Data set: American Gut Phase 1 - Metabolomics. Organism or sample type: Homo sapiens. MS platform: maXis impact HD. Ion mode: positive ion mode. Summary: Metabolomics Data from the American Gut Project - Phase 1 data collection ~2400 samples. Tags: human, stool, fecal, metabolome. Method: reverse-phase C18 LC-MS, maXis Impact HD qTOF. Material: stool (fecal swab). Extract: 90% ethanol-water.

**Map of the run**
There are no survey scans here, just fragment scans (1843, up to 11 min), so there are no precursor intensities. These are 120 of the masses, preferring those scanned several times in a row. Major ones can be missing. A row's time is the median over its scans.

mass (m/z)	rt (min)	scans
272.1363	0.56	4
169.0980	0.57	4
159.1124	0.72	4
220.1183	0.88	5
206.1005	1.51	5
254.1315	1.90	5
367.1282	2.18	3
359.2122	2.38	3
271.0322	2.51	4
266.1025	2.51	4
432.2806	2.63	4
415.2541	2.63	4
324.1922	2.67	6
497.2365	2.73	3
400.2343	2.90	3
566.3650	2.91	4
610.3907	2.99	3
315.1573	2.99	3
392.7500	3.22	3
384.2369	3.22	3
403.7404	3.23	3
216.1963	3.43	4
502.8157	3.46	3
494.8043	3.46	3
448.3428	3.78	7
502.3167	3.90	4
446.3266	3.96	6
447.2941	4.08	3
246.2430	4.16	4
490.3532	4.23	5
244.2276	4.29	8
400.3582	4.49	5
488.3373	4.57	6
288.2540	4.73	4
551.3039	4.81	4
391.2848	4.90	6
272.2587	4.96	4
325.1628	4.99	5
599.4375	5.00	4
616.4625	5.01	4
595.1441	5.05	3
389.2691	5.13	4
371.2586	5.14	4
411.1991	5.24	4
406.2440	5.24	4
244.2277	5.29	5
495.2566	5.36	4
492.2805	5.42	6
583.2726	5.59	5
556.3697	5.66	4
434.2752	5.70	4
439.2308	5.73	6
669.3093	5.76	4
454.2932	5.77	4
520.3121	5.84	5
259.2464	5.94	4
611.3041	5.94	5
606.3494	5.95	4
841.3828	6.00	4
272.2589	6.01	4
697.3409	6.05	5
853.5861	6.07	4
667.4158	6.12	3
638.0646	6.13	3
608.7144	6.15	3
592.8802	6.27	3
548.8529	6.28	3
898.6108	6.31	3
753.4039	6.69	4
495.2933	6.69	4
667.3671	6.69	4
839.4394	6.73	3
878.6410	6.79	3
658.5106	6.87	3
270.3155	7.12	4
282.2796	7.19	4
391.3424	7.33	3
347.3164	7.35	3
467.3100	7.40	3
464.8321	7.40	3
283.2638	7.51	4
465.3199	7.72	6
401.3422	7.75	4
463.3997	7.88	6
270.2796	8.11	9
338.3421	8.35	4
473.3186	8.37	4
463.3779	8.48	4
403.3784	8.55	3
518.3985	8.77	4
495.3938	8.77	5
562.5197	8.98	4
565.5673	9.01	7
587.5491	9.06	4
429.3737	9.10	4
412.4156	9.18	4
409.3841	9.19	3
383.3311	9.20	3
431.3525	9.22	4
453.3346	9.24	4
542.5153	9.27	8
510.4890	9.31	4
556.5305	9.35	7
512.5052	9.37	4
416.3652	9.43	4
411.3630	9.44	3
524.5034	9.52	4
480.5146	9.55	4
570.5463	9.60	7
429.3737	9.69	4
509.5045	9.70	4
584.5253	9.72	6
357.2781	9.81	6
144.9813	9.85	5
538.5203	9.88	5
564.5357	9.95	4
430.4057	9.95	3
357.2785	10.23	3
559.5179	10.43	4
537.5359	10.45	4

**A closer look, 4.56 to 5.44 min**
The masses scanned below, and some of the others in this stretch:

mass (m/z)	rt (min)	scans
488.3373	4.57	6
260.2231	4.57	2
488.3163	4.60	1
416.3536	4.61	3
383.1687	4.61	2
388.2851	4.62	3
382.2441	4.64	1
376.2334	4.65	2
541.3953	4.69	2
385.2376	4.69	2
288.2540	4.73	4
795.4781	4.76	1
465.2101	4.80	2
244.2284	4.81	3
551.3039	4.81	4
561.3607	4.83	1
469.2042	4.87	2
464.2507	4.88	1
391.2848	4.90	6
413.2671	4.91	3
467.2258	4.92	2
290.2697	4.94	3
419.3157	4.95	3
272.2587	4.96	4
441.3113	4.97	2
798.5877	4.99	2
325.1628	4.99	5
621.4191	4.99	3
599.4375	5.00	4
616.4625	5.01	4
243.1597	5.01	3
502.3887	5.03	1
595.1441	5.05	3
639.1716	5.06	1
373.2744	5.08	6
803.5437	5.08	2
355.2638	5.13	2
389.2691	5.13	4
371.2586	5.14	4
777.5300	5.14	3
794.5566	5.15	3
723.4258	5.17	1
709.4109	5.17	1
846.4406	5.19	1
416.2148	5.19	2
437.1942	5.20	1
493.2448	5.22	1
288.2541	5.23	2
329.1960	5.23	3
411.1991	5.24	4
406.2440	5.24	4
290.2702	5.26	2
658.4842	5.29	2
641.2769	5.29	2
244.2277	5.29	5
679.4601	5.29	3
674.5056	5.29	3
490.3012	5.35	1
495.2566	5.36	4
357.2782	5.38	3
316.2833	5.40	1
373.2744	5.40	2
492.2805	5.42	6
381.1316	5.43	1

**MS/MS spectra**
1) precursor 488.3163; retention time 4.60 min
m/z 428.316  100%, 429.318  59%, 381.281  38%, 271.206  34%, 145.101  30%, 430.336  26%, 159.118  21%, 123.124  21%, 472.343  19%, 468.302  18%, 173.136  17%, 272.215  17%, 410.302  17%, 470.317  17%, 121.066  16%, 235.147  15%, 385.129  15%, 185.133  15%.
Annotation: Small ions: 145.101 C11H13+, 121.066 C8H9O+. Formula: undetermined. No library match.

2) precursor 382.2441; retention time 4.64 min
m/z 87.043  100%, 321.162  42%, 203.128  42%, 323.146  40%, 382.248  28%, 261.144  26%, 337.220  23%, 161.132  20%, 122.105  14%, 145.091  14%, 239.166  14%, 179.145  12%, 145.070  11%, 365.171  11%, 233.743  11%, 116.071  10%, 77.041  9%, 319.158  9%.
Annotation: Small ions: 161.132 C12H17+, 116.071 C5H10NO2+, 87.043 C4H7O2+. Formula: undetermined. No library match.

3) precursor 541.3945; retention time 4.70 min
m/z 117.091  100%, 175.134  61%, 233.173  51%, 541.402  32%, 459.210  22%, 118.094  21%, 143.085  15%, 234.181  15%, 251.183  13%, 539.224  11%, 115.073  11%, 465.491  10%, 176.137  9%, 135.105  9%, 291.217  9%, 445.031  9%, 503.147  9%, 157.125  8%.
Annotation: [M+H]+ of C27H56O10: PPG (9), CC(O)COC(C)COC(C)COC(C)COC(C)COC(C)COC(C)COC(C)COC(C)CO. Class: Organooxygen compounds.
Annotated peaks: 117.091 = C6H13O2+; 143.085 = C11H11+; 175.134 = C9H19O3+; 291.217 = C15H31O5+
Candidates for C27H56O10 [M+H]+, with the chance of each: PPG (9), CC(O)COC(C)COC(C)COC(C)COC(C)COC(C)COC(C)COC(C)COC(C)CO 0.92; other 0.08

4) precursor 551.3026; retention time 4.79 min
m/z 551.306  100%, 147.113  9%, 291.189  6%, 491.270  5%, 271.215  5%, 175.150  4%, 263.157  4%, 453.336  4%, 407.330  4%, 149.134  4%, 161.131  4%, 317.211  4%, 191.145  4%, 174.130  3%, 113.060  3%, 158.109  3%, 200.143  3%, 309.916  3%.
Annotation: Composition C30H47O7S+; not identified further. A better scan would help confirm this.

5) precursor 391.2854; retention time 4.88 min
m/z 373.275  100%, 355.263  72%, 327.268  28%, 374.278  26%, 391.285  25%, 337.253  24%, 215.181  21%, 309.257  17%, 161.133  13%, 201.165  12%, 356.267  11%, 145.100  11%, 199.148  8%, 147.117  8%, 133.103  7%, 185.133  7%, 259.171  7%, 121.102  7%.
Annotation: Composition C24H39O4+; not identified further. Class: Steroids and steroid derivatives.
Annotated peaks: 121.102 = C9H13+; 145.100 = C11H13+; 147.117 = C11H15+; 161.133 = C12H17+; 185.133 = C14H17+; 199.148 = C15H19+; 259.171 = C17H23O2+; 309.257 = C23H33+; 327.268 = C23H35O+ loss of CH2O2 + H2O; 337.253 = C24H33O+ loss of 3 H2O; 355.263 = C24H35O2+ loss of 2 H2O; 373.275 = C24H37O3+ loss of H2O; 391.285 = precursor

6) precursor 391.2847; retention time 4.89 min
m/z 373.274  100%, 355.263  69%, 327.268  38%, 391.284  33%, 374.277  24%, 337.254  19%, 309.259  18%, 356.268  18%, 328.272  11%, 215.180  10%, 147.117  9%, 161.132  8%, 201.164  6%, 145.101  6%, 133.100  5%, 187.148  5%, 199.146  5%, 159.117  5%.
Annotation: Level 3: C24H38O4 | [M+H]+ | 12-Ketolithocholic acid or isomer | CC(CCC(=O)O)C1CCC2C3CCC4CC(O)CCC4(C)C3CC(=O)C12C. Class: Lipids and lipid-like molecules / Steroids and steroid derivatives.
Annotated peaks: 133.100 = C10H13+; 145.101 = C11H13+; 147.117 = C11H15+; 159.117 = C12H15+; 161.132 = C12H17+; 187.148 = C14H19+; 201.164 = C15H21+; 215.180 = C16H23+; 309.259 = C23H33+; 327.268 = C23H35O+ loss of CH2O2 + H2O; 337.254 = C24H33O+ loss of 3 H2O; 355.263 = C24H35O2+ loss of 2 H2O; 373.274 = C24H37O3+ loss of H2O; 391.284 = precursor

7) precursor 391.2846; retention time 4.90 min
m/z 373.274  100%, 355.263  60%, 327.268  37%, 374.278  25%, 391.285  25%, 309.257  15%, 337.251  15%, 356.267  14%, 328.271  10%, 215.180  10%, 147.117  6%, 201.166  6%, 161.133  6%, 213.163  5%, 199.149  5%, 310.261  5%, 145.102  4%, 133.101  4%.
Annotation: C24H38O4, [M+H]+: 12-Ketolithocholic acid or an isomer (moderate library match). CC(CCC(=O)O)C1CCC2C3CCC4CC(O)CCC4(C)C3CC(=O)C12C. Belongs to Steroids and steroid derivatives.
Annotated peaks: 133.101 = C10H13+; 145.102 = C11H13+; 147.117 = C11H15+; 161.133 = C12H17+; 199.149 = C15H19+; 213.163 = C16H21+; 215.180 = C16H23+; 309.257 = C23H33+; 327.268 = C23H35O+ loss of CH2O2 + H2O; 337.251 = C24H33O+ loss of 3 H2O; 355.263 = C24H35O2+ loss of 2 H2O; 373.274 = C24H37O3+ loss of H2O; 391.285 = precursor

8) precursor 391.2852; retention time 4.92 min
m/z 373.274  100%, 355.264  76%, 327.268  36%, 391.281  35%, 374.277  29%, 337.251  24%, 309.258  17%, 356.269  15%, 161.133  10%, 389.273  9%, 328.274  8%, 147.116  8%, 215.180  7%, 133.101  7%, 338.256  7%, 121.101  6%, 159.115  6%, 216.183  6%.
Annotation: Composition C24H39O4+; not identified further. Class: Steroids and steroid derivatives.
Annotated peaks: 121.101 = C9H13+; 133.101 = C10H13+; 147.116 = C11H15+; 161.133 = C12H17+; 215.180 = C16H23+; 309.258 = C23H33+; 327.268 = C23H35O+ loss of CH2O2 + H2O; 337.251 = C24H33O+ loss of 3 H2O; 355.264 = C24H35O2+ loss of 2 H2O; 373.274 = C24H37O3+ loss of H2O; 391.281 = precursor

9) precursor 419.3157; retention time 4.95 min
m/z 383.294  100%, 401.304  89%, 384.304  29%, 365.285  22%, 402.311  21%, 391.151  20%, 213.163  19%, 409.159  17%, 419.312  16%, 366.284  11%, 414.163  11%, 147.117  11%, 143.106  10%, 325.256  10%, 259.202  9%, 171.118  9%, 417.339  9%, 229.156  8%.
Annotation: Composition C26H43O4+; not identified further.
Annotated peaks: 143.106 = C8H15O2+; 147.117 = C11H15+; 213.163 = C16H21+; 365.285 = C26H37O+ loss of 3 H2O; 383.294 = C26H39O2+ loss of 2 H2O; 384.304 = C26H40O2+•; 401.304 = C26H41O3+ loss of H2O; 419.312 = precursor
Candidates for C26H42O4 [M+H]+, with the chance of each: CCC1C(=O)C2C3CCC(C(C)CCC(=O)O)C3(C)CCC2C2(C)CCC(O)CC12 0.11; CC=C1C(O)C2C(CCC3(C)C(C(C)CCC(=O)O)CCC23)C2(C)CCC(O)CC12 0.07; CC(=O)C1CC(O)CC2CCC3C4CCC(C(C)CCC(=O)O)C4(C)CCC3C21C 0.05; other 0.77

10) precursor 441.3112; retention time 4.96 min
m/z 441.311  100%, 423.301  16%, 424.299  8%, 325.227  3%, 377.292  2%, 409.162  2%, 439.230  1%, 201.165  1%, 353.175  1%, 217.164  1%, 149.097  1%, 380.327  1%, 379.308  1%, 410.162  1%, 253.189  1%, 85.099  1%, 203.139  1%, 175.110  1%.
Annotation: Ion formula probably C27H41N2O3+.
Annotated peaks: 201.165 = C15H21+; 203.139 = C9H19N2O3+; 325.227 = C21H29N2O+; 377.292 = C23H39NO3+•; 423.301 = C27H39N2O2+ loss of H2O; 441.311 = precursor

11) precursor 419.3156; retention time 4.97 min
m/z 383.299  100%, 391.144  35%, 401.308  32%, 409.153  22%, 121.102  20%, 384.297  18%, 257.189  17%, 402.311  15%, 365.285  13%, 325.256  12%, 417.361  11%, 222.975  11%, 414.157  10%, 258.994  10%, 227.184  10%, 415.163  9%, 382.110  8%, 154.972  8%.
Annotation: Ion C26H43O4+, likely [M+H]+ of C26H42O4; structure open.

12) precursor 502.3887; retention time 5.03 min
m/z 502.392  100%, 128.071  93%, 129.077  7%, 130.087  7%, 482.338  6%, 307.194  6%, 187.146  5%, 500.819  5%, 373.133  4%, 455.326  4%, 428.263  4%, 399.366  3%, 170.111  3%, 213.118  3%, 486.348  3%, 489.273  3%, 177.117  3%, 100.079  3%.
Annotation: Ion formula probably C31H52NO4+. Class: Steroids and steroid derivatives.
Annotated peaks: 128.071 = C6H10NO2+; 502.392 = precursor

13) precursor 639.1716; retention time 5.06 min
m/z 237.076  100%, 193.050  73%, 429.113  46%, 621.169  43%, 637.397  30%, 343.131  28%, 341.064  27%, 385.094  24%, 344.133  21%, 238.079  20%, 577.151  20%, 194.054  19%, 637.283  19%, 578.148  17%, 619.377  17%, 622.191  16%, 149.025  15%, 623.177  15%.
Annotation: Ion C32H31O14+, likely [M+H]+ of C32H30O14; structure open.

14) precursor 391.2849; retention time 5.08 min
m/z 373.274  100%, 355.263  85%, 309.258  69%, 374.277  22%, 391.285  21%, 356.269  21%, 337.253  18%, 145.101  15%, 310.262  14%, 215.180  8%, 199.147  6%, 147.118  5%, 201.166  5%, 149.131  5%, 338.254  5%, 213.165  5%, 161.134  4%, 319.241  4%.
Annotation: [M+H]+, C24H38O4, CC(CCC(=O)O)C1CCC2C3CCC4CC(O)CCC4(C)C3CC(=O)C12C, 12-Ketolithocholic acid [level 2]. Class: Lipids and lipid-like molecules > Steroids and steroid derivatives.
Annotated peaks: 145.101 = C11H13+; 199.147 = C15H19+; 215.180 = C16H23+; 309.258 = C23H33+; 319.241 = C24H31+; 337.253 = C24H33O+ loss of 3 H2O; 355.263 = C24H35O2+ loss of 2 H2O; 373.274 = C24H37O3+ loss of H2O; 391.285 = precursor

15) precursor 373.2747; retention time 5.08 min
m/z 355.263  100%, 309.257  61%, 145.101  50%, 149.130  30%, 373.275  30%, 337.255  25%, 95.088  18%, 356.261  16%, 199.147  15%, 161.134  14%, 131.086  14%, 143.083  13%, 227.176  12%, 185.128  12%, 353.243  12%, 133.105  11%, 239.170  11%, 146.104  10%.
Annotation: Composition C24H37O3+; not identified further. Class: Steroids and steroid derivatives.
Annotated peaks: 131.086 = C10H11+; 145.101 = C11H13+; 199.147 = C15H19+; 309.257 = C23H33+ loss of CH2O2 + H2O; 355.263 = C24H35O2+ loss of H2O; 373.275 = precursor

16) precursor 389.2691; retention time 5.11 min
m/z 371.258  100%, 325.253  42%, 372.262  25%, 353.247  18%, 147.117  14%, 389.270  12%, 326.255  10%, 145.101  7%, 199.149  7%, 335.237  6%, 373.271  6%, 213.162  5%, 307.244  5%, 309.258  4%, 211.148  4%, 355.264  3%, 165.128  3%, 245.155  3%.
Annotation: Composition C24H37O4+; not identified further. Class: Steroids and steroid derivatives.
Annotated peaks: 145.101 = C11H13+; 147.117 = C11H15+; 199.149 = C15H19+; 309.258 = C23H33+ loss of CH4O4; 325.253 = C23H33O+ loss of CH2O2 + H2O; 335.237 = C24H31O+ loss of 3 H2O; 353.247 = C24H33O2+ loss of 2 H2O; 371.258 = C24H35O3+ loss of H2O; 389.270 = precursor

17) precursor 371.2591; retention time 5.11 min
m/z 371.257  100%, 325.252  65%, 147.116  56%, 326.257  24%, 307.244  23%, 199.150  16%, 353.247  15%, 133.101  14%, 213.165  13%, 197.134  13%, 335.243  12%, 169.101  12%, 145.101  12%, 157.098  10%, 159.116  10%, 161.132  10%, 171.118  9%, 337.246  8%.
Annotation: Composition C24H35O3+; not identified further. Class: Steroids and steroid derivatives. May be an in-source fragment.
Annotated peaks: 133.101 = C10H13+; 145.101 = C11H13+; 147.116 = C11H15+; 159.116 = C12H15+; 161.132 = C12H17+; 169.101 = C13H13+; 171.118 = C13H15+; 213.165 = C16H21+; 307.244 = C23H31+ loss of CH2O2 + H2O; 325.252 = C23H33O+ loss of CH2O2; 353.247 = C24H33O2+ loss of H2O; 371.257 = precursor

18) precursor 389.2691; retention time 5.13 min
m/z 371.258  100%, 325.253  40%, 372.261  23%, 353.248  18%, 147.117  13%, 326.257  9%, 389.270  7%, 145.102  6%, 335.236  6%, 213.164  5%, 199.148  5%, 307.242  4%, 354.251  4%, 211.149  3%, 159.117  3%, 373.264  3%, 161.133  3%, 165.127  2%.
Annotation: Composition C24H37O4+; not identified further. Class: Steroids and steroid derivatives.
Annotated peaks: 145.102 = C11H13+; 147.117 = C11H15+; 199.148 = C15H19+; 213.164 = C16H21+; 307.242 = C23H31+; 325.253 = C23H33O+ loss of CH2O2 + H2O; 335.236 = C24H31O+ loss of 3 H2O; 353.248 = C24H33O2+ loss of 2 H2O; 371.258 = C24H35O3+ loss of H2O; 389.270 = precursor

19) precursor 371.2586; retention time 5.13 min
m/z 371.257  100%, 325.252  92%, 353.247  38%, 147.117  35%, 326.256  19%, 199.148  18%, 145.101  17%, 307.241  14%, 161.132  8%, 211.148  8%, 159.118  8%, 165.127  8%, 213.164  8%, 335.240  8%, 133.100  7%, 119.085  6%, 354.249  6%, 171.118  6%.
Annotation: Composition C24H35O3+; not identified further. Class: Steroids and steroid derivatives. May be an in-source fragment.
Annotated peaks: 119.085 = C9H11+; 145.101 = C11H13+; 147.117 = C11H15+; 161.132 = C12H17+; 165.127 = C11H17O+; 171.118 = C13H15+; 199.148 = C15H19+; 211.148 = C16H19+; 213.164 = C16H21+; 307.241 = C23H31+ loss of CH2O2 + H2O; 325.252 = C23H33O+ loss of CH2O2; 353.247 = C24H33O2+ loss of H2O; 371.257 = precursor

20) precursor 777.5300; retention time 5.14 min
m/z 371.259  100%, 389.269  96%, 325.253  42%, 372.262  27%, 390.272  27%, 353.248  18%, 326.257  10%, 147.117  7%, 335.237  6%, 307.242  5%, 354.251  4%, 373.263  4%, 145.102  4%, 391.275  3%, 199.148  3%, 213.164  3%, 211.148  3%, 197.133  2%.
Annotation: Composition C48H73O8+; not identified further. Class: Steroids and steroid derivatives.
Annotated peaks: 147.117 = C11H15+; 307.242 = C23H31+; 325.253 = C23H33O+; 335.237 = C24H31O+; 353.248 = C24H33O2+; 371.259 = C24H35O3+; 389.269 = C24H37O4+

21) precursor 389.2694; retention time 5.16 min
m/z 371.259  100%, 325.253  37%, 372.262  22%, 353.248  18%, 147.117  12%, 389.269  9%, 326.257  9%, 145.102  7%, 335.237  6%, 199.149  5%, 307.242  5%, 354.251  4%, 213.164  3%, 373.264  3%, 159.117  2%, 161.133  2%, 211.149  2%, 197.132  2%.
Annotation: Composition C24H37O4+; not identified further. Class: Steroids and steroid derivatives.
Annotated peaks: 145.102 = C11H13+; 147.117 = C11H15+; 199.149 = C15H19+; 307.242 = C23H31+; 325.253 = C23H33O+ loss of CH2O2 + H2O; 335.237 = C24H31O+ loss of 3 H2O; 353.248 = C24H33O2+ loss of 2 H2O; 371.259 = C24H35O3+ loss of H2O; 389.269 = precursor

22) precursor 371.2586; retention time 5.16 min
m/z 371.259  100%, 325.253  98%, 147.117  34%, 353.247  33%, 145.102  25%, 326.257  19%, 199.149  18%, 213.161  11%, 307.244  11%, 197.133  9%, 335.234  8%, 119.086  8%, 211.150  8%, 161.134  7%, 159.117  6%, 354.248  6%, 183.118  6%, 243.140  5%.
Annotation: Composition C24H35O3+; not identified further. Class: Steroids and steroid derivatives. May be an in-source fragment.
Annotated peaks: 119.086 = C9H11+; 145.102 = C11H13+; 147.117 = C11H15+; 159.117 = C12H15+; 183.118 = C14H15+; 197.133 = C15H17+; 199.149 = C15H19+; 325.253 = C23H33O+ loss of CH2O2; 353.247 = C24H33O2+ loss of H2O; 371.259 = precursor

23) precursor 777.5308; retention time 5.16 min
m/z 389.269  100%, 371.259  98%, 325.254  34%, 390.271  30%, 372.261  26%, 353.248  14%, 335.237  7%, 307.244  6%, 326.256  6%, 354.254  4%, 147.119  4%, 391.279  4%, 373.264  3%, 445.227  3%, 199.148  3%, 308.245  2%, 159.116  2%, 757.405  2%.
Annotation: Composition C48H73O8+; not identified further. Class: Steroids and steroid derivatives.
Annotated peaks: 325.254 = C23H33O+; 335.237 = C24H31O+; 353.248 = C24H33O2+; 371.259 = C24H35O3+; 389.269 = C24H37O4+

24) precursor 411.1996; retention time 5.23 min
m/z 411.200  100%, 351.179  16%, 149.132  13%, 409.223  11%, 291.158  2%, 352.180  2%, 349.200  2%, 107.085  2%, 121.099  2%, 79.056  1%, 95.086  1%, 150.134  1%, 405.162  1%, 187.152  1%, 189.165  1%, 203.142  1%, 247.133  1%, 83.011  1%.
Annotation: Ion C19H32NaO8+, likely [M+Na]+ of C19H32O8; structure open. Class: Carboxylic acids and derivatives.
Annotated peaks: 95.086 = C7H11+; 107.085 = C8H11+; 149.132 = C11H17+; 189.165 = C14H21+; 203.142 = C12H20NaO+; 291.158 = C17H23O4+; 349.200 = C18H30NaO5+ loss of CH2O3; 411.200 = precursor

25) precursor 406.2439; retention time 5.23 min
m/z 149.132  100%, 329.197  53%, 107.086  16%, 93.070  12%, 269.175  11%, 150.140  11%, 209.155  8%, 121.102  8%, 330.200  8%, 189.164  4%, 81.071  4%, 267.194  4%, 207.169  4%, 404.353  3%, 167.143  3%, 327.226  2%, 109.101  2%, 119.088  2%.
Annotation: Comes out with scan 24, and the two masses fit one molecule, C19H32O8, as [M+Na]+ there and [M+NH4]+ here. The ion is then C19H36NO8+.
Annotated peaks: 81.071 = C6H9+; 93.070 = C7H9+; 107.086 = C8H11+; 121.102 = C9H13+; 149.132 = C11H17+; 189.164 = C14H21+; 269.175 = C15H25O4+; 329.197 = C17H29O6+ loss of C2H7NO2

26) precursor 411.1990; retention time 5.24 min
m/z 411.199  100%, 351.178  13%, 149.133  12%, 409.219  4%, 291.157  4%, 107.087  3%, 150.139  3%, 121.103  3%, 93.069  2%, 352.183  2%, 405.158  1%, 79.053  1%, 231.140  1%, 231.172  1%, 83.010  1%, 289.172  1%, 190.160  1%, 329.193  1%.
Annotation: Ion C19H32NaO8+, likely [M+Na]+ of C19H32O8; structure open. Class: Carboxylic acids and derivatives.
Annotated peaks: 79.053 = C6H7+; 83.010 = C2H4NaO2+; 93.069 = C7H9+; 149.133 = C11H17+; 231.172 = C14H24NaO+; 291.157 = C15H24NaO4+; 329.193 = C15H30NaO6+ loss of C4H2O2; 351.178 = C17H28NaO6+ loss of C2H4O2; 411.199 = precursor

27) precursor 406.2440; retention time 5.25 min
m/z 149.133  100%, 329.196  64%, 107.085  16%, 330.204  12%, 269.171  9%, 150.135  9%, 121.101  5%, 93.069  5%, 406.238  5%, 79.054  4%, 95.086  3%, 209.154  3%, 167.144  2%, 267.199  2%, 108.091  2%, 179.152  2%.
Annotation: Elutes with scan 24, and together they fit one molecule, C19H32O8, as [M+Na]+ there and [M+NH4]+ here. So this ion is probably C19H36NO8+.
Annotated peaks: 107.085 = C8H11+; 121.101 = C9H13+; 149.133 = C11H17+; 329.196 = C17H29O6+ loss of C2H7NO2

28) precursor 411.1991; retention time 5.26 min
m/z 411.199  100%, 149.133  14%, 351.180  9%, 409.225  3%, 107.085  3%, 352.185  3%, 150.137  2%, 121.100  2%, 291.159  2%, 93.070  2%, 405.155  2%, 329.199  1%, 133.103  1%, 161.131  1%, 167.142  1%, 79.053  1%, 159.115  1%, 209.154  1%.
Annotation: Ion C19H32NaO8+, likely [M+Na]+ of C19H32O8; structure open. Class: Carboxylic acids and derivatives.
Annotated peaks: 93.070 = C7H9+; 107.085 = C8H11+; 121.100 = C9H13+; 149.133 = C11H17+; 167.142 = C11H19O+; 209.154 = C13H21O2+; 291.159 = C17H23O4+; 411.199 = precursor

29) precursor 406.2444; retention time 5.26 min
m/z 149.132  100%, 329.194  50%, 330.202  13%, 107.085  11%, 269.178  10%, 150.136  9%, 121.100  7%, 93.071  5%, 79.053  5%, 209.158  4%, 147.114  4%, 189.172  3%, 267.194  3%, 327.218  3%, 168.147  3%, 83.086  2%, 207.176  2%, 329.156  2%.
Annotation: Elutes with scan 24, and the two masses fit one molecule, C19H32O8, as [M+Na]+ there and [M+NH4]+ here. The ion is then C19H36NO8+.
Annotated peaks: 93.071 = C7H9+; 107.085 = C8H11+; 149.132 = C11H17+; 269.178 = C18H23NO+•; 329.194 = C17H29O6+ loss of C2H7NO2

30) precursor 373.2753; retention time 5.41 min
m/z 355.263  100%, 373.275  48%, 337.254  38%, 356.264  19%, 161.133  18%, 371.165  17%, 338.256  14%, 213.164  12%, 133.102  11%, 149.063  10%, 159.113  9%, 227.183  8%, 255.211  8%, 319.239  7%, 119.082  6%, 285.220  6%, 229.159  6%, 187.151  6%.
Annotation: Composition C24H37O3+; not identified further. Class: Steroids and steroid derivatives.
Annotated peaks: 133.102 = C10H13+; 161.133 = C12H17+; 213.164 = C16H21+; 229.159 = C16H21O+; 255.211 = C19H27+; 285.220 = C20H29O+ loss of C4H8O2; 337.254 = C24H33O+ loss of 2 H2O; 355.263 = C24H35O2+ loss of H2O; 373.275 = precursor

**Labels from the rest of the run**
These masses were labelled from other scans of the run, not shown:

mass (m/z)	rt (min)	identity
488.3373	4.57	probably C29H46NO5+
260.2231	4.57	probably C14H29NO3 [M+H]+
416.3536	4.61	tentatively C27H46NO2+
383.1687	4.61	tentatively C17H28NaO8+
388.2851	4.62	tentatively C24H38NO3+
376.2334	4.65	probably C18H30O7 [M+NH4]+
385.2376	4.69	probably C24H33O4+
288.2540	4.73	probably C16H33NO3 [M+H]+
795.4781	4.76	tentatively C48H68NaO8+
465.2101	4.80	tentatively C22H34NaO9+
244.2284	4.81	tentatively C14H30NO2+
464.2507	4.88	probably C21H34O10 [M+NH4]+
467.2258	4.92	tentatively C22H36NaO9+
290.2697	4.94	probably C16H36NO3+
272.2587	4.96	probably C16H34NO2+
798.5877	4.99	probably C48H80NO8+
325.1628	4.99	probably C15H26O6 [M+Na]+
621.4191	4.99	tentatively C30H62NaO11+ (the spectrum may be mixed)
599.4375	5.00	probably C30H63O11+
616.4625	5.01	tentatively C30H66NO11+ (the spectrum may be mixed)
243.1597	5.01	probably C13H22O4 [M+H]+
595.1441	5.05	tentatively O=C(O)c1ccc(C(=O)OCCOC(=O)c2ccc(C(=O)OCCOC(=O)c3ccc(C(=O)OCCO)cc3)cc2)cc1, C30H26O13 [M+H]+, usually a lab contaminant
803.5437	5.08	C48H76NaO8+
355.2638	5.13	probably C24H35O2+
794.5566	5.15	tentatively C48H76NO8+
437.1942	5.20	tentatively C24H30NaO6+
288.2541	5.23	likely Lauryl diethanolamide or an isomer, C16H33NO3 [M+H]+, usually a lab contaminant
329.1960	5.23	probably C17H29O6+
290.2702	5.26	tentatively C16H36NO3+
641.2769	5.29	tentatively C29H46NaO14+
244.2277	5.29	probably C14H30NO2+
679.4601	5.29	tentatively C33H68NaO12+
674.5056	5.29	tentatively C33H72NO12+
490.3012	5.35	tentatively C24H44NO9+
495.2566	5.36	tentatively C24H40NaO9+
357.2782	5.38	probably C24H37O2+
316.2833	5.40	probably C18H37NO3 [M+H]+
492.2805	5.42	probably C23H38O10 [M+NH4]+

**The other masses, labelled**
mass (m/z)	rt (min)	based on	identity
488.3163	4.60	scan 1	unlabelled
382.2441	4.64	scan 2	unlabelled
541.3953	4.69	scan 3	PPG (9), C27H56O10 [M+H]+, usually a lab contaminant
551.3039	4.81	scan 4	probably C30H47O7S+
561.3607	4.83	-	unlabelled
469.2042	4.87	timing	probably [M+Na]+ of the molecule that gives 464.2507 (C21H34O10)
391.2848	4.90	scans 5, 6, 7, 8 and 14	putatively 12-Ketolithocholic acid, C24H38O4 [M+H]+
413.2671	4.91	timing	probably [M+Na]+ of the molecule that gives 391.2848 (putatively 12-Ketolithocholic acid)
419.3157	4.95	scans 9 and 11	probably C26H42O4 [M+H]+
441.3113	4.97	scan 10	tentatively C27H41N2O3+
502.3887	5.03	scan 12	tentatively C31H52NO4+
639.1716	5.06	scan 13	probably C32H30O14 [M+H]+
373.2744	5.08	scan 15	C24H37O3+
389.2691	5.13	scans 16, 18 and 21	C24H37O4+
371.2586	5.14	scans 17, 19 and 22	C24H35O3+
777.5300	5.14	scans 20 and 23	C48H73O8+
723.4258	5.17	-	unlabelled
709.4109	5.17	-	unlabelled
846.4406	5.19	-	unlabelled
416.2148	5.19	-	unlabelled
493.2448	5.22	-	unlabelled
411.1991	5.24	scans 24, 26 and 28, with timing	probably [M+Na]+ of the molecule that gives 406.2440 (C19H32O8)
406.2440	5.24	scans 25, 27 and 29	probably C19H32O8 [M+NH4]+
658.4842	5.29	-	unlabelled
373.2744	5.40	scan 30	C24H37O3+
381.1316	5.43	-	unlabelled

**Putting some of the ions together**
- At 4.88 min, 2 masses probably come from one molecule, C21H34O10: 464.2507 [M+NH4]+ and 469.2042 [M+Na]+.
- At 4.90 min, 2 masses probably come from one molecule, putatively 12-Ketolithocholic acid (C24H38O4): 391.2848 [M+H]+ and 413.2671 [M+Na]+.
- At 5.24 min, 2 masses probably come from one molecule, C19H32O8: 406.2440 [M+NH4]+ and 411.1991 [M+Na]+.